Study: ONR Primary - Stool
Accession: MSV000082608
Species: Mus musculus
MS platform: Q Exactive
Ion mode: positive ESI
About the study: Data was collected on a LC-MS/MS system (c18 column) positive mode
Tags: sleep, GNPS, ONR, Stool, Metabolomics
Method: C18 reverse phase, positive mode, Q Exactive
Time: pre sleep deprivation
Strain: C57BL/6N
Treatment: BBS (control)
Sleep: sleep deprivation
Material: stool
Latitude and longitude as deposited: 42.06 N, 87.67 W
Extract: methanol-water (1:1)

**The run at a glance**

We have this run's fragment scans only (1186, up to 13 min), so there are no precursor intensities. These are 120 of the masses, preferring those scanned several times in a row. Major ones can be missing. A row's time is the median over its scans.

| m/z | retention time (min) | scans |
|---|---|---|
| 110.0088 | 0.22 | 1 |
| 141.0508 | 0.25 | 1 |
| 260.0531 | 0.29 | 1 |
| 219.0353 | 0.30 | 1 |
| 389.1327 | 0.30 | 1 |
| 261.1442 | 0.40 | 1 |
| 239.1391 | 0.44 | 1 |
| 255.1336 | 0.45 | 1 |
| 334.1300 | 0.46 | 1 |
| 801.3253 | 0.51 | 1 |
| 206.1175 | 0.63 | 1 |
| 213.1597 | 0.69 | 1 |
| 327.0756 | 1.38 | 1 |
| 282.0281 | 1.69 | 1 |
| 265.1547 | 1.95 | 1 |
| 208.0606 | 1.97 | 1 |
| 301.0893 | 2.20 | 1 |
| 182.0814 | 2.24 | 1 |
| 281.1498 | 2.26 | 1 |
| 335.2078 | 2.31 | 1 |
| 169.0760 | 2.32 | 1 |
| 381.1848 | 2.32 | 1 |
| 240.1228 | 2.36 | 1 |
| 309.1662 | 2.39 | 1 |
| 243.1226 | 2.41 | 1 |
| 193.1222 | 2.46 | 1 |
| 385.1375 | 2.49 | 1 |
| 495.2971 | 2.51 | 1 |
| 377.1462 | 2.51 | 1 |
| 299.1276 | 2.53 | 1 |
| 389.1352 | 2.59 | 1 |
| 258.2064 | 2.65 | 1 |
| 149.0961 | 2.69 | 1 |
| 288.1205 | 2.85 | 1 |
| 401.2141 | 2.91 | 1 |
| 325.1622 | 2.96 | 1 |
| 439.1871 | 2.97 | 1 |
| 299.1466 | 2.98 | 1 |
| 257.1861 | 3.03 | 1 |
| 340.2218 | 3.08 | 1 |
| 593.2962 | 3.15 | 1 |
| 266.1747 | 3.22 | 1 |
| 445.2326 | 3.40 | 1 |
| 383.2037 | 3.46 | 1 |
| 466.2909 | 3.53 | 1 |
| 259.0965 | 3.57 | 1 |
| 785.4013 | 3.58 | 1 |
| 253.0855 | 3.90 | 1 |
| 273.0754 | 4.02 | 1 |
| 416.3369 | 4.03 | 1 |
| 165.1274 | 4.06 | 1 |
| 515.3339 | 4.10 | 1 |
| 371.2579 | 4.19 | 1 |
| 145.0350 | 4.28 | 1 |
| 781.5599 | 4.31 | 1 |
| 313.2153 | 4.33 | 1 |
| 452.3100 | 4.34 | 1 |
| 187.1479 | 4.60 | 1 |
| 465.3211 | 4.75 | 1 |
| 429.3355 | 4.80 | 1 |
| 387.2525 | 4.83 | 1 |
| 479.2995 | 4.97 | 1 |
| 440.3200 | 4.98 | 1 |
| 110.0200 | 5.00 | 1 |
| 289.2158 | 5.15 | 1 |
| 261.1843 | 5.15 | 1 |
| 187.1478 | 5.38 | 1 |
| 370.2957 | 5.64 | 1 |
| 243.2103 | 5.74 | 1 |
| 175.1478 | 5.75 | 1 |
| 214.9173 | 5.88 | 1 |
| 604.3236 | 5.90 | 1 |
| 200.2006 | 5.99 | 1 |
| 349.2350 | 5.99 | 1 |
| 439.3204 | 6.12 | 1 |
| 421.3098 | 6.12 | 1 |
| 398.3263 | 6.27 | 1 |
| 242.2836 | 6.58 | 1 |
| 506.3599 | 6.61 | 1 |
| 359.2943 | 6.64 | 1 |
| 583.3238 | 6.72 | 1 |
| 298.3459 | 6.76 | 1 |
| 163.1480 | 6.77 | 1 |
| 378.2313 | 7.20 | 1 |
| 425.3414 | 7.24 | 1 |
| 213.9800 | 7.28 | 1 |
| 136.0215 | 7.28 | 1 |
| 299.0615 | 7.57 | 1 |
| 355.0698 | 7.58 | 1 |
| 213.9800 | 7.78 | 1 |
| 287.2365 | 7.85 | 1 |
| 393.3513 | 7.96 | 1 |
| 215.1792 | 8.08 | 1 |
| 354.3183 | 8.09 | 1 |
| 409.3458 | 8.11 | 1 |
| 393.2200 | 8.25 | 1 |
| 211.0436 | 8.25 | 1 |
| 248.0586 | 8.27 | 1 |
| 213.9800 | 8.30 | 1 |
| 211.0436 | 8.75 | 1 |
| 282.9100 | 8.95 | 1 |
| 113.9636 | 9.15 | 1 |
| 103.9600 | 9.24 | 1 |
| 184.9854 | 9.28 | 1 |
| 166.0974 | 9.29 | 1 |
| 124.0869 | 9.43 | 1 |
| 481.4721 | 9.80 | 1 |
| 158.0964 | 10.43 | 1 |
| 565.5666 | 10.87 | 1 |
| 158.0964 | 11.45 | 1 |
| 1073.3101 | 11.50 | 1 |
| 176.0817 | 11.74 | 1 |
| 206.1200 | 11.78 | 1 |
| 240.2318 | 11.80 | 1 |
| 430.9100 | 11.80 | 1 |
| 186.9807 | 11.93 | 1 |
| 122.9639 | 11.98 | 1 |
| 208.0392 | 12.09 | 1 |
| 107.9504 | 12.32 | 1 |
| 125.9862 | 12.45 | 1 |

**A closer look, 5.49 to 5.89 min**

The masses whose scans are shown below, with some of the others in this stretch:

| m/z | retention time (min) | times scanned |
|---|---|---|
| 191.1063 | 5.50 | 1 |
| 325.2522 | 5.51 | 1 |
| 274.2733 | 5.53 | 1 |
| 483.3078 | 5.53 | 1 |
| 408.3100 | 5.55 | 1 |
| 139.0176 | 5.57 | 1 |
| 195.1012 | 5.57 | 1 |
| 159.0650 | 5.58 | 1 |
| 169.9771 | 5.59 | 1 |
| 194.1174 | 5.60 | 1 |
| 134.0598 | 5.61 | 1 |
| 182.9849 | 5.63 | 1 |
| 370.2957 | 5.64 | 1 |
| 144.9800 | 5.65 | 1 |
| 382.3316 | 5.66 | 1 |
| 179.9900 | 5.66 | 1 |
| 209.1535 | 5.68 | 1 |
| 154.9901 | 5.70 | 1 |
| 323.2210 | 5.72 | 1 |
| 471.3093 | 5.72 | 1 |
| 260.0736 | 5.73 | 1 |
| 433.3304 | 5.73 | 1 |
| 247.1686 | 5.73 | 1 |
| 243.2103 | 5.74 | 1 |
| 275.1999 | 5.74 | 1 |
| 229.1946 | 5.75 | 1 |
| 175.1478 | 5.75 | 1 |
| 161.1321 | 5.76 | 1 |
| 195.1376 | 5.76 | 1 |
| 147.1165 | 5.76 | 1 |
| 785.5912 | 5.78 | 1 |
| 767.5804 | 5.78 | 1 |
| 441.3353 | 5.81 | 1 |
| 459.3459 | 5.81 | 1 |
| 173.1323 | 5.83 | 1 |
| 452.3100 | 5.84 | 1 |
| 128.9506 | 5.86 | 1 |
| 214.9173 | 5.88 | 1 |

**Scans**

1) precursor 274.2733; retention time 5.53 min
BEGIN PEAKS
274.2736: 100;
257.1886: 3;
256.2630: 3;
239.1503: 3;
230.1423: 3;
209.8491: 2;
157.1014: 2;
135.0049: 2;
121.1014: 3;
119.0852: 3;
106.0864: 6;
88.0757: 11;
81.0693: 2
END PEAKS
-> The ion is C16H36NO2+.
Fragment ions:
- 81.0693 C6H9+
- 88.0757 C4H10NO+
- 106.0864 C4H12NO2+
- 121.1014 C9H13+
- 256.2630 C16H34NO+ (loss of H2O)
- 274.2736 precursor

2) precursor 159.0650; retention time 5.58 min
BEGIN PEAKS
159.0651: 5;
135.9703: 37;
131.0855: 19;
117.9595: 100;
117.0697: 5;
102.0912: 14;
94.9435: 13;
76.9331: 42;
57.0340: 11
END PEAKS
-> Likely inorganic or metal-containing ion. This scan alone may not settle the call.

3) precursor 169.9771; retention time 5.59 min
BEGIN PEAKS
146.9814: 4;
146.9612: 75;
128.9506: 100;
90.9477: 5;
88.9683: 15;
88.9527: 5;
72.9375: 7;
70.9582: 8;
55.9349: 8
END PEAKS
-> Likely inorganic or metal-containing ion.

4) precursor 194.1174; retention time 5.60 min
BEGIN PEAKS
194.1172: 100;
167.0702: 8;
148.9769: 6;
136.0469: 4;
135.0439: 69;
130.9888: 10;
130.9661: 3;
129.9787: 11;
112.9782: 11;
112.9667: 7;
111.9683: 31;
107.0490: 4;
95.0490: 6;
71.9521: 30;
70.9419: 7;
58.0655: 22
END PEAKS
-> Likely formula C11H16NO2 ([M]+, ion C11H16NO2+).

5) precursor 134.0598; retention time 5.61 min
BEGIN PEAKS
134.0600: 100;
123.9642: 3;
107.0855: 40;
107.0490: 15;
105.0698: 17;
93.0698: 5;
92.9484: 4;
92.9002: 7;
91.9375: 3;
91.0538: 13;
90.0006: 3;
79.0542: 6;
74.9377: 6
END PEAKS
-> The ion is C8H8NO+.

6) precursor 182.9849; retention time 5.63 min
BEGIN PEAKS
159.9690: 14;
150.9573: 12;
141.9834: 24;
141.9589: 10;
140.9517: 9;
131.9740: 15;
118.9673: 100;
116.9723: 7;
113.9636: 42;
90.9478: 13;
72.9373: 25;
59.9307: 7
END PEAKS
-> Likely inorganic or metal-containing ion.

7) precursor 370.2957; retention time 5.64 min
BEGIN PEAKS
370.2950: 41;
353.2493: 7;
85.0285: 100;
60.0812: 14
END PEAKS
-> The ion is C21H40NO4+.
Fragment ions:
- 60.0812 C3H10N+
- 85.0285 C4H5O2+
- 370.2950 precursor

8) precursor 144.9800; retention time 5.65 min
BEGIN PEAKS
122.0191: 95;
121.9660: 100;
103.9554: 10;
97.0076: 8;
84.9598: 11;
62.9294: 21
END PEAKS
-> Likely inorganic or metal-containing ion.

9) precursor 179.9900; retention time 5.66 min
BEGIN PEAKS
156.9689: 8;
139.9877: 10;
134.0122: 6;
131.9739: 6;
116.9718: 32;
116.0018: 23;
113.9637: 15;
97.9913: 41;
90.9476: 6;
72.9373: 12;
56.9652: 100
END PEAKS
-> Likely inorganic or metal-containing ion.

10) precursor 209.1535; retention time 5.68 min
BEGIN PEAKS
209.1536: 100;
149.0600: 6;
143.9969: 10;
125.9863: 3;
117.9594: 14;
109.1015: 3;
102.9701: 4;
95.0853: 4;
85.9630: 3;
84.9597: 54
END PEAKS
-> The ion is C13H21O2+. This scan alone may not settle the call.

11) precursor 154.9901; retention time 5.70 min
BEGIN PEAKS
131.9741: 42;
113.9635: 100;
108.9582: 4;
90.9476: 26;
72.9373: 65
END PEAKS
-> Likely inorganic or metal-containing ion.

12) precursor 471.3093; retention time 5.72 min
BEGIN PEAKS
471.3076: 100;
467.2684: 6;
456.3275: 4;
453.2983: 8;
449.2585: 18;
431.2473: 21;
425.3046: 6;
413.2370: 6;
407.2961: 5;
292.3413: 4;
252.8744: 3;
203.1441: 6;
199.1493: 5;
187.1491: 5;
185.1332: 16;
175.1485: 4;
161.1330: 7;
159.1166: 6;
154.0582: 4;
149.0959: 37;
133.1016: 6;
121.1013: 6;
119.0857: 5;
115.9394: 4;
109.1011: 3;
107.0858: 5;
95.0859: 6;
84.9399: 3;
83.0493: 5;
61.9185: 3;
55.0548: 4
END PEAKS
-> Best ion formula, uncertain: C29H43O5+. This scan alone may not settle the call.
Fragment ions:
- 55.0548 C4H7+
- 83.0493 C5H7O+
- 95.0859 C7H11+
- 107.0858 C8H11+
- 109.1011 C8H13+
- 119.0857 C9H11+
- 121.1013 C9H13+
- 133.1016 C10H13+
- 149.0959 C10H13O+
- 159.1166 C12H15+
- 161.1330 C12H17+
- 175.1485 C13H19+
- 185.1332 C14H17+
- 407.2961 C28H39O2+ (loss of CH2O2 + H2O)
- 425.3046 C28H41O3+ (loss of CH2O2)
- 453.2983 C29H41O4+ (loss of H2O)
- 471.3076 precursor

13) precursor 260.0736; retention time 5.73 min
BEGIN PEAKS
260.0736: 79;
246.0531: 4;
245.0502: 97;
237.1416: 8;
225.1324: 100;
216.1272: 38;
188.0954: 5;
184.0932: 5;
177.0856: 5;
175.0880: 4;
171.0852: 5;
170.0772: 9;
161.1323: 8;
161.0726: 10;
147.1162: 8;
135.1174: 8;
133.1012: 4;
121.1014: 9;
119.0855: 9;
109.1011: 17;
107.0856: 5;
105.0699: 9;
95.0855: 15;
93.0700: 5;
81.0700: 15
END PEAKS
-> The ion is C14H14NO2S+. This scan alone may not settle the call.

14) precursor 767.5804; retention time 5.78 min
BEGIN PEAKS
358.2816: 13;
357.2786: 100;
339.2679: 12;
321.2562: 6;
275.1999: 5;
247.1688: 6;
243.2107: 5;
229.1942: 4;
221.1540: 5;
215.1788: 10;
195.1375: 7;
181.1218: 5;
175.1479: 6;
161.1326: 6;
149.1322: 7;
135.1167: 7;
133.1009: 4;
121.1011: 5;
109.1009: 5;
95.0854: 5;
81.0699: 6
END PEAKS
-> [M+H]+ of C48H78O7; a weak lead is CC(CCC(=O)OC1CCC2(C)C(CCC3C2CC(O)C2(C)C(C(C)CCC(=O)O)CCC32)C1)C1CCC2C3CCC4CC(O)CCC4(C)C3CC(O)C12C or something close to it. Likely class: Steroids and steroid derivatives.
Fragment ions:
- 81.0699 C6H9+
- 95.0854 C7H11+
- 109.1009 C8H13+
- 121.1011 C9H13+
- 133.1009 C10H13+
- 135.1167 C10H15+
- 149.1322 C11H17+
- 161.1326 C12H17+
- 175.1479 C13H19+
- 181.1218 C11H17O2+
- 195.1375 C12H19O2+
- 215.1788 C16H23+
- 221.1540 C14H21O2+
- 229.1942 C17H25+
- 243.2107 C18H27+
- 247.1688 C16H23O2+
- 275.1999 C18H27O2+
- 321.2562 C24H33+
- 339.2679 C24H35O+
- 357.2786 C24H37O2+

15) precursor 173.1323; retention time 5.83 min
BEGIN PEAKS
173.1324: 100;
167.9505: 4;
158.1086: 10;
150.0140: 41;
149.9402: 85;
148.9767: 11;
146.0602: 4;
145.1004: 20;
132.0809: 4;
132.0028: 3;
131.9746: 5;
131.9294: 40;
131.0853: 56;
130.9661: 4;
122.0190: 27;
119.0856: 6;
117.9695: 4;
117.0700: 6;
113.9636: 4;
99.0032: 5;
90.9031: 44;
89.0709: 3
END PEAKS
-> Best ion formula, uncertain: C13H17+. Some main peaks are unassigned, so the spectrum may be mixed.

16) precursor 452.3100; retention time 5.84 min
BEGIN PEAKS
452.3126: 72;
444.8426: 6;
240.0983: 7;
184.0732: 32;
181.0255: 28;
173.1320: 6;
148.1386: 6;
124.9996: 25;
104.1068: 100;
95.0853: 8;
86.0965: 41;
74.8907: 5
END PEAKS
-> Likely formula C22H46NO6P ([M+H]+, ion C22H47NO6P+).
Fragment ions:
- 86.0965 C5H12N+
- 95.0853 C7H11+
- 104.1068 C5H14NO+
- 124.9996 C2H6O4P+
- 173.1320 C13H17+
- 181.0255 C5H10O5P+
- 184.0732 C5H15NO4P+
- 240.0983 C8H19NO5P+
- 452.3126 precursor

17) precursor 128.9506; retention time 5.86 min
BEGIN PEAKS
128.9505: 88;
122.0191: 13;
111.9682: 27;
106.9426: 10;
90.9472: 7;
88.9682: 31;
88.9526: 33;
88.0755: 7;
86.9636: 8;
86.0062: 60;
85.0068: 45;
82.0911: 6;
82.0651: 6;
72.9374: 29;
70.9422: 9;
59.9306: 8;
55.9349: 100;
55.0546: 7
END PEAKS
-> Likely inorganic or metal-containing ion.

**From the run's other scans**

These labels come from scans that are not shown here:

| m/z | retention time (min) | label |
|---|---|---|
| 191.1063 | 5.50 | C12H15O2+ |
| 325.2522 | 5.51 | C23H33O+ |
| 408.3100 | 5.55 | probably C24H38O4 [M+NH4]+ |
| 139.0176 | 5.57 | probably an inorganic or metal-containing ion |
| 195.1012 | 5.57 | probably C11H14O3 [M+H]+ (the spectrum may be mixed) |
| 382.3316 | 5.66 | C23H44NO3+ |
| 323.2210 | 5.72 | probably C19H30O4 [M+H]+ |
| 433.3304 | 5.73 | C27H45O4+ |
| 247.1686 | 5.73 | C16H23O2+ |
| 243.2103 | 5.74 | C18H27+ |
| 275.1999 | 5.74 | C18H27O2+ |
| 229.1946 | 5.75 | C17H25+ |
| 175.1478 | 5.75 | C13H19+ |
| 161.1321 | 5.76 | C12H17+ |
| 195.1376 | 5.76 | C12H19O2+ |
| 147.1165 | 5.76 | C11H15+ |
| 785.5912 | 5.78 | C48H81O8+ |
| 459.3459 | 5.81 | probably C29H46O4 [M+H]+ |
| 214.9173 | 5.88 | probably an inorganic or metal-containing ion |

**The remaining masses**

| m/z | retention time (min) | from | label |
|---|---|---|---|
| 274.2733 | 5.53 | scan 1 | C16H36NO2+ |
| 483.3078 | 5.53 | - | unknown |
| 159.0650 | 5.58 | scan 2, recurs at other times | probably an inorganic or metal-containing ion (perhaps background, or a peak's tail) |
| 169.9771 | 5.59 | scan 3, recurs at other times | probably an inorganic or metal-containing ion (perhaps background, or a peak's tail) |
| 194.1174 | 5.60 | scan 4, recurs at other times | probably C11H16NO2 [M]+ (perhaps background, or a peak's tail) |
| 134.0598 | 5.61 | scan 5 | probably C8H8NO+ |
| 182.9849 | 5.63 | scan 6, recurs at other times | probably an inorganic or metal-containing ion (perhaps background, or a peak's tail) |
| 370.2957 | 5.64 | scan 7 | C21H40NO4+ |
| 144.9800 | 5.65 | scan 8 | probably an inorganic or metal-containing ion |
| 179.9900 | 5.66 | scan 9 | probably an inorganic or metal-containing ion |
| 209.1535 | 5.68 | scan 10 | probably C13H21O2+ |
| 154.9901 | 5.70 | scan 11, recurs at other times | probably an inorganic or metal-containing ion (perhaps background, or a peak's tail) |
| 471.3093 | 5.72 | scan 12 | tentatively C29H43O5+ |
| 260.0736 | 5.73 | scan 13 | probably C14H14NO2S+ |
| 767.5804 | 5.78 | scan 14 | tentatively CC(CCC(=O)OC1CCC2(C)C(CCC3C2CC(O)C2(C)C(C(C)CCC(=O)O)CCC32)C1)C1CCC2C3CCC4CC(O)CCC4(C)C3CC(O)C12C or an isomer, C48H78O7 [M+H]+ |
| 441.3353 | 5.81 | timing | probably [M+H-H2O]+ of the molecule that gives 459.3459 (C29H46O4) |
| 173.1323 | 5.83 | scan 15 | tentatively C13H17+ (the spectrum may be mixed) |
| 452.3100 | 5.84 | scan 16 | probably C22H46NO6P [M+H]+ |
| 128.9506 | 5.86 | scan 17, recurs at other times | probably an inorganic or metal-containing ion (perhaps background, or a peak's tail) |

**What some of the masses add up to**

- At 5.81 min, 2 masses probably come from one molecule, C29H46O4: 459.3459 [M+H]+ and 441.3353 [M+H-H2O]+.